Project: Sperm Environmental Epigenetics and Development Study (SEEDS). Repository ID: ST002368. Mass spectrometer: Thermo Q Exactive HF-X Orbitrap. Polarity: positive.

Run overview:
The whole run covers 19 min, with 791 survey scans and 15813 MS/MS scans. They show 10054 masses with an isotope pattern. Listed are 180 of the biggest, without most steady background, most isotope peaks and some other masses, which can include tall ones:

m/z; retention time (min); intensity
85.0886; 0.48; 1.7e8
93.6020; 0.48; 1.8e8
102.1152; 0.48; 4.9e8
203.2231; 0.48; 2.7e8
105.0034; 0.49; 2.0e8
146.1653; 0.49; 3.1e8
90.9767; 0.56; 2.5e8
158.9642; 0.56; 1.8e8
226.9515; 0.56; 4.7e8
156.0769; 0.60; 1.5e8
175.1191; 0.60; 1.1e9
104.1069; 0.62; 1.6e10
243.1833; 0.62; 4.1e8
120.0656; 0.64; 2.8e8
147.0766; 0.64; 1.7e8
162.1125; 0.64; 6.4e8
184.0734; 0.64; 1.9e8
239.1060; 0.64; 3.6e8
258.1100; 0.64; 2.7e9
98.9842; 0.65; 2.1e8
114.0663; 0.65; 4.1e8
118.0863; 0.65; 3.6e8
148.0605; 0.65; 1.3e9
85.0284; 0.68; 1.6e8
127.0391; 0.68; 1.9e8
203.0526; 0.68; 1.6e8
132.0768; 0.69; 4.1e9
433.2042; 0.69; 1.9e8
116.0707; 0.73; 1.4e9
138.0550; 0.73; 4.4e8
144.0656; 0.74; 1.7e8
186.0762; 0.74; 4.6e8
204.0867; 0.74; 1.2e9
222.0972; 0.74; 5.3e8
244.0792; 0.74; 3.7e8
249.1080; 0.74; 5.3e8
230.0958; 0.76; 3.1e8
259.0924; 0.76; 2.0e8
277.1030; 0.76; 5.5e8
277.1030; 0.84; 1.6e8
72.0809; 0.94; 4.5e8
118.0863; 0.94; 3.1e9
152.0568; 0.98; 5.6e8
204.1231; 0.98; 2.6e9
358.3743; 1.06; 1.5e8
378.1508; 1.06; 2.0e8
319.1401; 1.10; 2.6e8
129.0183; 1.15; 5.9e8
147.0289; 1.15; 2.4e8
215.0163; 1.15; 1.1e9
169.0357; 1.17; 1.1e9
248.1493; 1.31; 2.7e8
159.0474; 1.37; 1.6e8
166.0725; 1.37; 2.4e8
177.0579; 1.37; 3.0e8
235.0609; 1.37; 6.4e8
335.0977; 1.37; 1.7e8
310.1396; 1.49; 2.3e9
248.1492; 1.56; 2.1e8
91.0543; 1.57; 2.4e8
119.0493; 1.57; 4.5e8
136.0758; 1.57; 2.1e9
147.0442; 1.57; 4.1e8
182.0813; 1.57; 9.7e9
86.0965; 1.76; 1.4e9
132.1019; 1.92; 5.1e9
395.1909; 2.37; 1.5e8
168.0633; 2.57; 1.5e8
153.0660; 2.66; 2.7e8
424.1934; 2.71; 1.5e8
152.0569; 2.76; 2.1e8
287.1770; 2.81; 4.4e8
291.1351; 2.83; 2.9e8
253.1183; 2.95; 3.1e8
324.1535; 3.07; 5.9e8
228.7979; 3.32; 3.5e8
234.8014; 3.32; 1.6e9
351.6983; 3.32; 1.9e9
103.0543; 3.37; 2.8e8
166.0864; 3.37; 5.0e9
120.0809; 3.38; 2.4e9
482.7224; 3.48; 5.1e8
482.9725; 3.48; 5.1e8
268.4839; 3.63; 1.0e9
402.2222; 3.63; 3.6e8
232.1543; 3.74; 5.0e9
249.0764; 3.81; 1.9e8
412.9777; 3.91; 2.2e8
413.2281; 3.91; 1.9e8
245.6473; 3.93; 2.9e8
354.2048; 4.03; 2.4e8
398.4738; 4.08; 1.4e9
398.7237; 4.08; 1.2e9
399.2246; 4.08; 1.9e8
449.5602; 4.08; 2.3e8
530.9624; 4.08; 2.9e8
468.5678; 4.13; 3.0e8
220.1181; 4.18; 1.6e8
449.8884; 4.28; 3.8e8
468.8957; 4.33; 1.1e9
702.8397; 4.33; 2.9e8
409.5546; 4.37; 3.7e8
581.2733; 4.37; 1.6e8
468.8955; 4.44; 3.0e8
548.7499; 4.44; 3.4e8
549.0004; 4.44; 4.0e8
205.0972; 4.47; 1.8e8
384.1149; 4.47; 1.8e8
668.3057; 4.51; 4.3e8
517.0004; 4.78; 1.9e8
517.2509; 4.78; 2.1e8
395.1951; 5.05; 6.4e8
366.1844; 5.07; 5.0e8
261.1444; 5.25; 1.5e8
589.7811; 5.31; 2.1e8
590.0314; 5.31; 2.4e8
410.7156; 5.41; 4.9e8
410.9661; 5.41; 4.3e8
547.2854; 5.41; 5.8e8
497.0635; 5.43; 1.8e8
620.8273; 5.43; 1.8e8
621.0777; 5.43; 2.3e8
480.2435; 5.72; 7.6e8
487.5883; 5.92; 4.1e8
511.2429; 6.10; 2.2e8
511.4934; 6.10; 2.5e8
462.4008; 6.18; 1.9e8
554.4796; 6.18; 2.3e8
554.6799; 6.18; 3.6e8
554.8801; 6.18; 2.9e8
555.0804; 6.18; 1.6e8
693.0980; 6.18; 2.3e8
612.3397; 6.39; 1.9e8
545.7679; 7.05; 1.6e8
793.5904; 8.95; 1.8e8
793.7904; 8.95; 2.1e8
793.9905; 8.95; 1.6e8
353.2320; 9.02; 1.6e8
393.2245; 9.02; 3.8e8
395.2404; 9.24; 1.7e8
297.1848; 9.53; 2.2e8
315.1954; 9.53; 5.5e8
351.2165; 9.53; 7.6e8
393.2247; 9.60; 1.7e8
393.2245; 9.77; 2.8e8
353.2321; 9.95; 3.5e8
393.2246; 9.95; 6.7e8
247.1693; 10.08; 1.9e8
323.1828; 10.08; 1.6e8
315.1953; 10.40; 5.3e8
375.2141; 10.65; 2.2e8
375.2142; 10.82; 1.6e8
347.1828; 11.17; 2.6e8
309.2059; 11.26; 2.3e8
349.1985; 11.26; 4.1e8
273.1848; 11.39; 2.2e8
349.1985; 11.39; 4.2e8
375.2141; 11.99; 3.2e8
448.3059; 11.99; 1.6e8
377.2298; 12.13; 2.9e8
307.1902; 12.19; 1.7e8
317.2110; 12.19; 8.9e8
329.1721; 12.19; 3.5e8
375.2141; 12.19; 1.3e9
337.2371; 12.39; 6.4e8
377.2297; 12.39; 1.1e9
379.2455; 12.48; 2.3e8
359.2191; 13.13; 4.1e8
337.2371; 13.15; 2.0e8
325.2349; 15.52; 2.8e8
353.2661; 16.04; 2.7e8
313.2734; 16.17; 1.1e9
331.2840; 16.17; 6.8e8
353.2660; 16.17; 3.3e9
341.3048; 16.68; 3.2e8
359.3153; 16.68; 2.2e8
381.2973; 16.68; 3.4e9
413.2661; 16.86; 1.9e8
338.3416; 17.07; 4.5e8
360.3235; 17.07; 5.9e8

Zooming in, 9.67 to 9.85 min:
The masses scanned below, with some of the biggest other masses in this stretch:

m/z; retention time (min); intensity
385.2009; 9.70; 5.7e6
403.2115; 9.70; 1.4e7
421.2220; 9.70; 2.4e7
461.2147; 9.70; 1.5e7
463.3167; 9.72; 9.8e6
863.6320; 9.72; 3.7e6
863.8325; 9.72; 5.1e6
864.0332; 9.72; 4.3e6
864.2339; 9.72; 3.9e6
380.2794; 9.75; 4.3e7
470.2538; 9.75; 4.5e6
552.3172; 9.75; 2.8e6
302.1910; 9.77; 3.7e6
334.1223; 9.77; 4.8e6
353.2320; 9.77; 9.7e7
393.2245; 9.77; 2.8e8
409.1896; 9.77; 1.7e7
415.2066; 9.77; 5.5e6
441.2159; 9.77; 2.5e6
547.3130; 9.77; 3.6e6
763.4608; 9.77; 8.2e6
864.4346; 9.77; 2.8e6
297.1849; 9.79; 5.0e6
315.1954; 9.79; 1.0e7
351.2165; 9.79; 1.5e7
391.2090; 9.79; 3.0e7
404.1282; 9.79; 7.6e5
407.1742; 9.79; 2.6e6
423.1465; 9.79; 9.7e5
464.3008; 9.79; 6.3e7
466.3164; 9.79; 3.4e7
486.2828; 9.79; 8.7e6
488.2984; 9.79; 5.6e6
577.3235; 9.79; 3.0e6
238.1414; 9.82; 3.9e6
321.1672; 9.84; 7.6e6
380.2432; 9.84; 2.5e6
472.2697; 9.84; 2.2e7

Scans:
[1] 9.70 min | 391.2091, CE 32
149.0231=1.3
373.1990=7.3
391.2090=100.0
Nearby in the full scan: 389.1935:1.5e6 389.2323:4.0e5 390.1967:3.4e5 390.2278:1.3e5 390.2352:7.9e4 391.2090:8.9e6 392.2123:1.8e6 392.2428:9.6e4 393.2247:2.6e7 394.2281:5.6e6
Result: Ion C20H32NaO6+, likely [M+Na]+ of C20H32O6; structure open. (p = 0.95). Class: Fatty Acyls.
Candidates for C20H32O6 [M+Na]+, with the chance of each:
20-hydroxy-PGE2 (LMFA03010014), O=C(O)CCCC=CCC1C(=O)CC(O)C1C=CC(O)CCCCCO: 7%
19(R)-hydroxy Prostaglandin E2, CC(O)CCCC(O)C=CC1C(O)CC(=O)C1CC=CCCCC(=O)O: 5%
15S-hydroperoxy-PGE2, CCCCCC(C=CC1C(O)CC(=O)C1CC=CCCCC(=O)O)OO: 4%
other: 84%
Peak formulas, by exact mass:
149.0231 = C8H5O3+
373.1990 = C20H30NaO5+
391.2090 = precursor

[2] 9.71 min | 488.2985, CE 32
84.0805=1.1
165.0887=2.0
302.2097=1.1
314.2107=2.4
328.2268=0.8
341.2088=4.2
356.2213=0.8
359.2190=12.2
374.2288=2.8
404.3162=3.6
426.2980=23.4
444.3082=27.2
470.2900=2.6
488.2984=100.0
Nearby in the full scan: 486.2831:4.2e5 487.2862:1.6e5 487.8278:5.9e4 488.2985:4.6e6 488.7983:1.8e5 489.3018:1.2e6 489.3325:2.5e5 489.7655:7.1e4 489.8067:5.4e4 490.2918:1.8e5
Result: Ion C26H43NNaO6+, likely [M+Na]+ of C26H43NO6; structure open. (p = 0.86).
Peak formulas, by exact mass:
84.0805 = C5H10N+
165.0887 = C8H14NaO2+
302.2097 = C17H29NNaO2+
341.2088 = C20H30NaO3+
359.2190 = C20H32NaO4+
404.3162 = C25H42NO3+
426.2980 = C25H41NNaO3+
444.3082 = C25H43NNaO4+
488.2984 = precursor

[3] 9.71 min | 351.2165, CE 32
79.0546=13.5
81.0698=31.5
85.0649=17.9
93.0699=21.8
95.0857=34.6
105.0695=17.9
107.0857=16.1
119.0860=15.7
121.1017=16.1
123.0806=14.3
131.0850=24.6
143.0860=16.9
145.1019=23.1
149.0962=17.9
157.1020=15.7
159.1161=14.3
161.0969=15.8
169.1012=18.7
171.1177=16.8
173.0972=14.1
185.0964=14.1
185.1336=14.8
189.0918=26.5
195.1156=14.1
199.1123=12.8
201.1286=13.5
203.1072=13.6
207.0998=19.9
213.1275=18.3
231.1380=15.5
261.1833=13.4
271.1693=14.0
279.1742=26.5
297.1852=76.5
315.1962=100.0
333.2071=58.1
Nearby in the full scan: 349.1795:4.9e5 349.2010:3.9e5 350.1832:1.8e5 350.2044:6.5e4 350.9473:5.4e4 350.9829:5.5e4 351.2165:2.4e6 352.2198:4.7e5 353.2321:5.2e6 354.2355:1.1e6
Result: Ion C20H31O5+, likely [M+H]+ of C20H30O5; structure open. (p = 0.74).
Peak formulas, by exact mass:
79.0546 = C6H7+
81.0698 = C6H9+
85.0649 = C5H9O+
93.0699 = C7H9+
95.0857 = C7H11+
105.0695 = C8H9+
107.0857 = C8H11+
119.0860 = C9H11+
121.1017 = C9H13+
123.0806 = C8H11O+
131.0850 = C10H11+
143.0860 = C11H11+
145.1019 = C11H13+
149.0962 = C10H13O+
157.1020 = C12H13+
159.1161 = C12H15+
161.0969 = C11H13O+
169.1012 = C13H13+
171.1177 = C13H15+
173.0972 = C12H13O+
185.0964 = C13H13O+
185.1336 = C14H17+
189.0918 = C12H13O2+
201.1286 = C14H17O+
203.1072 = C13H15O2+
231.1380 = C15H19O2+
271.1693 = C18H23O2+
279.1742 = C20H23O+
297.1852 = C20H25O2+
315.1962 = C20H27O3+
333.2071 = C20H29O4+

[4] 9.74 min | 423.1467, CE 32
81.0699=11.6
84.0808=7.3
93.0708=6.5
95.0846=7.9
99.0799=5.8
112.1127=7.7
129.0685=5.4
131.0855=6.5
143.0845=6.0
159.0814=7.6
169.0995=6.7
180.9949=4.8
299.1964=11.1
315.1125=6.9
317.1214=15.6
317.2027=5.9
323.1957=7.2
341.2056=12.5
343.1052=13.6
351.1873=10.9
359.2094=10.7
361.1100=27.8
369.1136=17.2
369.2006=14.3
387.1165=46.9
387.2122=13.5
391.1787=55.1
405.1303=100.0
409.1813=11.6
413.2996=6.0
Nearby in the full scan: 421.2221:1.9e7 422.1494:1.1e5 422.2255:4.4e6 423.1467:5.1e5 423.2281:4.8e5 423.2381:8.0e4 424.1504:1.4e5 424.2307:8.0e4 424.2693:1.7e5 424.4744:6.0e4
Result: Low-mass fragments fit 131.0855 C10H11+, 112.1127 C7H14N+, 84.0808 C5H10N+, 81.0699 C6H9+. The spectrum may be mixed.

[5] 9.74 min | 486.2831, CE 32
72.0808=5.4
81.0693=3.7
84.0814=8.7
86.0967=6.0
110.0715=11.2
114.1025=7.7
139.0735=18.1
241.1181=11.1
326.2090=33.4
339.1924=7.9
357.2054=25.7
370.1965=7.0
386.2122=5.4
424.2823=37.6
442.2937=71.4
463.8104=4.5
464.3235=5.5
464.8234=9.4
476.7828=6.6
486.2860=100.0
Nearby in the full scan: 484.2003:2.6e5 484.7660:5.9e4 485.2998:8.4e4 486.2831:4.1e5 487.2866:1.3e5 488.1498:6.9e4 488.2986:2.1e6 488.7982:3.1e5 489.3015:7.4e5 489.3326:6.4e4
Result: Ion C26H41NNaO6+, likely [M+Na]+ of C26H41NO6; structure open. (p = 0.80).
Peak formulas, by exact mass:
72.0808 = C4H10N+
81.0693 = C6H9+
84.0814 = C5H10N+
86.0967 = C5H12N+
139.0735 = C6H12NaO2+
326.2090 = C19H29NNaO2+
339.1924 = C20H28NaO3+
357.2054 = C22H29O4+
424.2823 = C25H39NNaO3+
442.2937 = C25H41NNaO4+
486.2860 = precursor

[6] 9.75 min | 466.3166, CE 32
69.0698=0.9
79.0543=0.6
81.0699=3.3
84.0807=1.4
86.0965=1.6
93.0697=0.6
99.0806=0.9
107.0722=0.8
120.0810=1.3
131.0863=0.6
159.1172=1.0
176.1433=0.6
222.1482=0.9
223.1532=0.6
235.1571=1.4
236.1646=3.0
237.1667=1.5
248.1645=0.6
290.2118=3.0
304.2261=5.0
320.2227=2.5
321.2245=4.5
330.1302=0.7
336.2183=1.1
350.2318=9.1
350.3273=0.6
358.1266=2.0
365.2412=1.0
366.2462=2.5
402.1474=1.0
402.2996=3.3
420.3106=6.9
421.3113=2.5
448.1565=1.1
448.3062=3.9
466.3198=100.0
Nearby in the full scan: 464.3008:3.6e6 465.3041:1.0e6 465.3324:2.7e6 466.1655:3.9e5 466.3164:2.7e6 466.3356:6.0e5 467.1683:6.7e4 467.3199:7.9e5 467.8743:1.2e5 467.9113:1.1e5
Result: Comes out with scan 2, and the two masses fit one molecule, C26H43NO6, as [M+Na]+ there and [M+H]+ here. Going by this scan only: Mass differences fit H2O to 448.3062, CH2O2 to 420.3106. Low-mass fragments fit 159.1172 C12H15+, 120.0810 C8H10N+, 99.0806 C6H11O+, 93.0697 C7H9+, 86.0965 C5H12N+, 84.0807 C5H10N+, 81.0699 C6H9+, 79.0543 C6H7+, 69.0698 C5H9+. Possible markers: 86.0965 (leucine or isoleucine immonium), 84.0807 (lysine or pipecolate immonium).

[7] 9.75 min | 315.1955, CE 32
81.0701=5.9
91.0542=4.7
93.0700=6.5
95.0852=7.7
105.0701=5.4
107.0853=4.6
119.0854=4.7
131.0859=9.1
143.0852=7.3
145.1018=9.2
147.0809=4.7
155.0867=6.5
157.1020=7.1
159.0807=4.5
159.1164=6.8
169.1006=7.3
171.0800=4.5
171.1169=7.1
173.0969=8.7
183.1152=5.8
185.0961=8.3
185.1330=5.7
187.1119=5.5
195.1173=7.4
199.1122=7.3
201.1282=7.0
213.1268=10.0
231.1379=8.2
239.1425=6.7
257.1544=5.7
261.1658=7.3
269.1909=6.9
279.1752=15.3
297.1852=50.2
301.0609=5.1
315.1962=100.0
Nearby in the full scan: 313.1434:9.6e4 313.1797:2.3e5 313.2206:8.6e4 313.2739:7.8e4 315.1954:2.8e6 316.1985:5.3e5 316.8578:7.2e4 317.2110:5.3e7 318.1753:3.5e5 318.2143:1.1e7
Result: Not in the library, but it fragments like Dydrogesterone (CC(=O)C1CCC2C3=CC=C4CC(=O)CCC4(C)C3CCC12C) offset by +1.9793 = +O -CH2. (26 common, 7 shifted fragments) That gives C20H26O3 ([M+H]+). The link is tentative.
Peak formulas, by exact mass:
81.0701 = C6H9+
93.0700 = C7H9+
95.0852 = C7H11+
105.0701 = C8H9+
107.0853 = C8H11+
119.0854 = C9H11+
131.0859 = C10H11+
143.0852 = C11H11+
145.1018 = C11H13+
147.0809 = C10H11O+
155.0867 = C12H11+
157.1020 = C12H13+
159.0807 = C11H11O+
159.1164 = C12H15+
169.1006 = C13H13+
171.0800 = C12H11O+
171.1169 = C13H15+
173.0969 = C12H13O+
185.0961 = C13H13O+
185.1330 = C14H17+
187.1119 = C13H15O+
195.1173 = C15H15+
199.1122 = C14H15O+
213.1268 = C15H17O+
231.1379 = C15H19O2+
239.1425 = C17H19O+
257.1544 = C17H21O2+
269.1909 = C19H25O+
279.1752 = C20H23O+
297.1852 = C20H25O2+
315.1962 = precursor

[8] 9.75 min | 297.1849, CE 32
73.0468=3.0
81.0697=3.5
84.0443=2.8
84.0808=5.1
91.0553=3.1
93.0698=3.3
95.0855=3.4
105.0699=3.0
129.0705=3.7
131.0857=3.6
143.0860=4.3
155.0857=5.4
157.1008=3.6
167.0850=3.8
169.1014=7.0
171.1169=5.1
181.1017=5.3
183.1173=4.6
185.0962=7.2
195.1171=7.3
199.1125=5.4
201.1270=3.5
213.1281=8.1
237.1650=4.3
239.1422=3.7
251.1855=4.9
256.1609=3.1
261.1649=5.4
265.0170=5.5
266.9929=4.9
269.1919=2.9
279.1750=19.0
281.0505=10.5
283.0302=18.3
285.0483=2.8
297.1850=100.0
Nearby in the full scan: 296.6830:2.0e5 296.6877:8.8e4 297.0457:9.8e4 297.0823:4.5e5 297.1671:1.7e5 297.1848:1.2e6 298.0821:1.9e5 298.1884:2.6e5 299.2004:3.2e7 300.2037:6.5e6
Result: Mass differences fit H2O to 279.1750, 2 H2O to 261.1649, C2H4O2 to 237.1650. Low-mass fragments fit 171.1169 C13H15+, 169.1014 C13H13+, 157.1008 C12H13+, 155.0857 C12H11+, 143.0860 C11H11+, 131.0857 C10H11+, 129.0705 C10H9+, 105.0699 C8H9+, 95.0855 C7H11+, 93.0698 C7H9+, 84.0808 C5H10N+, 84.0443 C4H6NO+, 81.0697 C6H9+. Possible markers: 84.0808 (lysine or pipecolate immonium).

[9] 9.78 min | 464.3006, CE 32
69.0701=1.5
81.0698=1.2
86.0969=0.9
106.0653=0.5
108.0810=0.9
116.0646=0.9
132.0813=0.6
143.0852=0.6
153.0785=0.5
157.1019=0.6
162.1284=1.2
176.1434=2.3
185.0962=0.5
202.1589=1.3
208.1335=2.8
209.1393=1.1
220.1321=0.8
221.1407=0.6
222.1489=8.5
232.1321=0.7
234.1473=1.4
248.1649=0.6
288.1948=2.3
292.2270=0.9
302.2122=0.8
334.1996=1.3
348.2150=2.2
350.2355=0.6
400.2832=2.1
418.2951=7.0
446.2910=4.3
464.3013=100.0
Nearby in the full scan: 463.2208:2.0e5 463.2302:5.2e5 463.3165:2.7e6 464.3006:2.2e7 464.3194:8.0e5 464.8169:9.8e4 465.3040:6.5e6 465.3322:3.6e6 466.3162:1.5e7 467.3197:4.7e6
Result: Appears at about the same time as scan 5, and the two masses fit one molecule, C26H41NO6, as [M+Na]+ there and [M+H]+ here. So this ion is probably C26H42NO6+.
Peak formulas, by exact mass:
69.0701 = C5H9+
81.0698 = C6H9+
86.0969 = C5H12N+
106.0653 = C7H8N+
108.0810 = C7H10N+
132.0813 = C9H10N+
143.0852 = C11H11+
157.1019 = C12H13+
162.1284 = C11H16N+
176.1434 = C12H18N+
185.0962 = C13H13O+
202.1589 = C14H20N+
208.1335 = C12H18NO2+
222.1489 = C13H20NO2+
248.1649 = C15H22NO2+
292.2270 = C18H30NO2+
302.2122 = C19H28NO2+
418.2951 = C25H40NO4+
446.2910 = C26H40NO5+
464.3013 = precursor

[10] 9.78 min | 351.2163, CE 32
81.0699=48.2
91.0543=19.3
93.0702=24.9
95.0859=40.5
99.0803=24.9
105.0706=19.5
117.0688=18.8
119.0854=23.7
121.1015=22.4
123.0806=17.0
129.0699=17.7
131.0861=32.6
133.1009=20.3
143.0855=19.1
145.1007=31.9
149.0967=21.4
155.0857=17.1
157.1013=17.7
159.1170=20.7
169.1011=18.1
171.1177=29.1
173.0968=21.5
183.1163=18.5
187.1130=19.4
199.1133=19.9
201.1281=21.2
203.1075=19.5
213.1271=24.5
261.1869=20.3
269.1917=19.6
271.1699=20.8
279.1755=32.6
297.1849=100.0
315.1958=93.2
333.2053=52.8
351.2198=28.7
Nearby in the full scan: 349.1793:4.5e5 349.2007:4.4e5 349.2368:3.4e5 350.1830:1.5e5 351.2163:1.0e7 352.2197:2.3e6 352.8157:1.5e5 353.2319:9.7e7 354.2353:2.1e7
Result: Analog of 16,16-dimethyl Prostaglandin E2 (CCCCC(C)(C)C(O)C=CC1C(O)CC(=O)C1CC=CCCCC(=O)O); mass difference -30.0470, -C2H6. 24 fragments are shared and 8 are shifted. Ion C20H31O5+, neutral C20H30O5. Treat the relationship as a lead only.
Peak formulas, by exact mass:
81.0699 = C6H9+
91.0543 = C7H7+
93.0702 = C7H9+
95.0859 = C7H11+
105.0706 = C8H9+
121.1015 = C9H13+
129.0699 = C10H9+
131.0861 = C10H11+
133.1009 = C10H13+
143.0855 = C11H11+
145.1007 = C11H13+
149.0967 = C10H13O+
155.0857 = C12H11+
157.1013 = C12H13+
159.1170 = C12H15+
171.1177 = C13H15+
173.0968 = C12H13O+
183.1163 = C14H15+
279.1755 = C20H23O+
297.1849 = C20H25O2+
315.1958 = C20H27O3+
333.2053 = C20H29O4+
351.2198 = precursor

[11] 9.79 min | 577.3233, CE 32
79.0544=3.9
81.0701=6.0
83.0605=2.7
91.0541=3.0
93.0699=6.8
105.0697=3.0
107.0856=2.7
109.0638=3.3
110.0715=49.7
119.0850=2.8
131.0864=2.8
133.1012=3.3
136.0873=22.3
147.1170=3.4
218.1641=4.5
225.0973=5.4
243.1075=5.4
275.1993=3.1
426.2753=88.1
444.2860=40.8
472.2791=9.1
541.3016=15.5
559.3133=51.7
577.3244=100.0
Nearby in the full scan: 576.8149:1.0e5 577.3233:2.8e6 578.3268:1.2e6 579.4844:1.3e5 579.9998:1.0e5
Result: Ion formula probably C29H45N4O8+. (p = 0.63).
Peak formulas, by exact mass:
79.0544 = C6H7+
81.0701 = C6H9+
93.0699 = C7H9+
110.0715 = C5H8N3+
136.0873 = C7H10N3+
225.0973 = C8H17O7+
243.1075 = C8H19O8+
426.2753 = C25H36N3O3+
444.2860 = C25H38N3O4+
472.2791 = C23H40N2O8+•
541.3016 = C29H41N4O6+
559.3133 = C29H43N4O7+
577.3244 = precursor

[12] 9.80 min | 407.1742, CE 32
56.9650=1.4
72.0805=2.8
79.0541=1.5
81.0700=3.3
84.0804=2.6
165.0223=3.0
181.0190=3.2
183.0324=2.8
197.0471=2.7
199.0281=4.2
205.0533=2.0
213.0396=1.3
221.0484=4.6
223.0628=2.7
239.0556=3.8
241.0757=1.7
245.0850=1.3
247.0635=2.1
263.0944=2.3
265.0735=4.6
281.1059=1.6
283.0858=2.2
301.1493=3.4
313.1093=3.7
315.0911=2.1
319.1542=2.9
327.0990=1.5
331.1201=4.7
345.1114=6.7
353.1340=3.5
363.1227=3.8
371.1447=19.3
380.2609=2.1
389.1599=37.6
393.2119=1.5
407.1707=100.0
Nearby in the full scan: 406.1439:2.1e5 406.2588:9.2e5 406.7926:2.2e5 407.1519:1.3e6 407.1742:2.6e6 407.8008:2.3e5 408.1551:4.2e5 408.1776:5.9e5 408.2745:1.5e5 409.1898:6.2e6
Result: Low-mass fragments fit 84.0804 C5H10N+, 81.0700 C6H9+, 72.0805 C4H10N+.

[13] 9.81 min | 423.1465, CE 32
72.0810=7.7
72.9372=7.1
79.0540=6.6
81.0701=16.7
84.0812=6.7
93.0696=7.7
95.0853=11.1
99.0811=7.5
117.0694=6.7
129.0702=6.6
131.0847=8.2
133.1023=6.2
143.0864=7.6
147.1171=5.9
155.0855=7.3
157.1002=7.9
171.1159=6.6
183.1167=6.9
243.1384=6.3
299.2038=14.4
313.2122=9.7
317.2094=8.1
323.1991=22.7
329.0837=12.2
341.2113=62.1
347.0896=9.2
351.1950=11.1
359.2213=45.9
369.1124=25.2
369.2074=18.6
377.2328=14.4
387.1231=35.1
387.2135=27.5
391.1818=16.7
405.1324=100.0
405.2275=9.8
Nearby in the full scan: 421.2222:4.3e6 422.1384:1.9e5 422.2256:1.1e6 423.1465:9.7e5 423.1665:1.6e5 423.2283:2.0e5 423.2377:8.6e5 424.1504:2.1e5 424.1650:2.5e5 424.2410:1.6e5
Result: Low-mass fragments fit 155.0855 C12H11+, 147.1171 C11H15+, 129.0702 C10H9+, 99.0811 C6H11O+, 95.0853 C7H11+, 93.0696 C7H9+, 84.0812 C5H10N+, 81.0701 C6H9+, 79.0540 C6H7+, 72.0810 C4H10N+. The spectrum may be mixed.

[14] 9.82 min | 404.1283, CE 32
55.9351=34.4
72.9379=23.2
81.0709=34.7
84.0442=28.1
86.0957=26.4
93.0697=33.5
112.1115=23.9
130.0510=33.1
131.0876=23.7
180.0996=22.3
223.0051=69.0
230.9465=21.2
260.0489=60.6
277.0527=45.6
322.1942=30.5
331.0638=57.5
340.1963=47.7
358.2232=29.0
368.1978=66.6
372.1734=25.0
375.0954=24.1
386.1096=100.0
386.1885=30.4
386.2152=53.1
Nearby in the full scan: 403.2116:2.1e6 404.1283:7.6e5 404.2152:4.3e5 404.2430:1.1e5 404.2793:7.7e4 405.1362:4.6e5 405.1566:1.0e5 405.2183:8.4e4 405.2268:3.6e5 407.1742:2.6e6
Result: Likely iron adduct ion: FeC17H31NO4Cl+. A better scan would help confirm this. (p = 0.80)

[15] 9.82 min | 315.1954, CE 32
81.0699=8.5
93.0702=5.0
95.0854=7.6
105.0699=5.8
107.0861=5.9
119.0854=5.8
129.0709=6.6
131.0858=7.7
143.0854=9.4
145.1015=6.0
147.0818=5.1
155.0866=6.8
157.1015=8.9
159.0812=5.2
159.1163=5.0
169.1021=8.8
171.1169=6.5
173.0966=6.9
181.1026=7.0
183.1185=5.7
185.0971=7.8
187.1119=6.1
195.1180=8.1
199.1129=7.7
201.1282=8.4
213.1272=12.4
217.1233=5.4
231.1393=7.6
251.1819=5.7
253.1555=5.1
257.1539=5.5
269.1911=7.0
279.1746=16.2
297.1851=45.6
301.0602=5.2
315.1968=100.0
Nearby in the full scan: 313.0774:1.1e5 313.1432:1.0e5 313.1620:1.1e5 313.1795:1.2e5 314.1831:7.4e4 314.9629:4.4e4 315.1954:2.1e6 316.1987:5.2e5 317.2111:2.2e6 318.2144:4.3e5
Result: Ion formula C20H27O3+; adduct and structure open. (p = 1.00).
Peak formulas, by exact mass:
81.0699 = C6H9+
93.0702 = C7H9+
95.0854 = C7H11+
105.0699 = C8H9+
107.0861 = C8H11+
119.0854 = C9H11+
129.0709 = C10H9+
131.0858 = C10H11+
143.0854 = C11H11+
145.1015 = C11H13+
155.0866 = C12H11+
157.1015 = C12H13+
159.0812 = C11H11O+
159.1163 = C12H15+
169.1021 = C13H13+
171.1169 = C13H15+
173.0966 = C12H13O+
185.0971 = C13H13O+
187.1119 = C13H15O+
195.1180 = C15H15+
199.1129 = C14H15O+
201.1282 = C14H17O+
213.1272 = C15H17O+
217.1233 = C14H17O2+
257.1539 = C17H21O2+
269.1911 = C19H25O+
279.1746 = C20H23O+
297.1851 = C20H25O2+
315.1968 = precursor

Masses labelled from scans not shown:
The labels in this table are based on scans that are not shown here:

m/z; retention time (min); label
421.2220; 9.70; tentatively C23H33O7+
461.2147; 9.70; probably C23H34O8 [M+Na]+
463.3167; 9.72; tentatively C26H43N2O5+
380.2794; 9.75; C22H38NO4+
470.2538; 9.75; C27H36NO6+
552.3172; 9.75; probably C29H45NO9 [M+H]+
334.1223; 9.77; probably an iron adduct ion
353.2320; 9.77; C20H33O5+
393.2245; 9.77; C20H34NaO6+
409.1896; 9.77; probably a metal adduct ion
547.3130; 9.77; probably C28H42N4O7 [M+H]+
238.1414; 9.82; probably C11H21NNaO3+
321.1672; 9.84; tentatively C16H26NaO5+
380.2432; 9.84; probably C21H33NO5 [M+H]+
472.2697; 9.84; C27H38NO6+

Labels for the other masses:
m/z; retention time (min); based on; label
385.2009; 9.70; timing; probably [M+H-2H2O]+ of the molecule that gives 421.2220 (tentatively C23H32O7)
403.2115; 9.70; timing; probably [M+H-H2O]+ of the molecule that gives 421.2220 (tentatively C23H32O7)
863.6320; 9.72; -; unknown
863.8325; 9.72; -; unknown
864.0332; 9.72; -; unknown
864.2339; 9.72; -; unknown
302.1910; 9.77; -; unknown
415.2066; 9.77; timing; probably [M+2Na-H]+ of the molecule that gives 393.2245 (C20H34O6)
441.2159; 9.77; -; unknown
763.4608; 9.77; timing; probably [2M+Na]+ of the molecule that gives 393.2245 (C20H34O6)
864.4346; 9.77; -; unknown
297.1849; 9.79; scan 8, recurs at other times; unknown (perhaps background, or a peak's tail)
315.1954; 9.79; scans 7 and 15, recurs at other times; probably C20H26O3 [M+H]+ (perhaps background, or a peak's tail)
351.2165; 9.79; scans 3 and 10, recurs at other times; probably C20H30O5 [M+H]+ (perhaps background, or a peak's tail)
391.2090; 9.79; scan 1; probably C20H32O6 [M+Na]+
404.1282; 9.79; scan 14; probably an iron adduct ion
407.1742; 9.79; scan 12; unknown
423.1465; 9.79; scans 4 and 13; unknown
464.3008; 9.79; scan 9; probably C26H41NO6 [M+H]+
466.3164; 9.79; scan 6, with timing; probably [M+H]+ of the molecule that gives 488.2984 (C26H43NO6)
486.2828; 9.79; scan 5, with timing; probably [M+Na]+ of the molecule that gives 464.3008 (C26H41NO6)
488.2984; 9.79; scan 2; probably C26H43NO6 [M+Na]+
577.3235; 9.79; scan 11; tentatively C29H45N4O8+

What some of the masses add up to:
- At 9.70 min, 3 masses probably come from one molecule, C23H32O7: 421.2220 [M+H]+, 403.2115 [M+H-H2O]+ and 385.2009 [M+H-2H2O]+.
- At 9.77 min, 3 masses probably come from one molecule, C20H34O6: 393.2245 [M+Na]+, 415.2066 [M+2Na-H]+ and 763.4608 [2M+Na]+.
- At 9.79 min, 2 masses probably come from one molecule, C26H41NO6: 464.3008 [M+H]+ and 486.2828 [M+Na]+.
- At 9.79 min, 2 masses probably come from one molecule, C26H43NO6: 488.2984 [M+Na]+ and 466.3164 [M+H]+.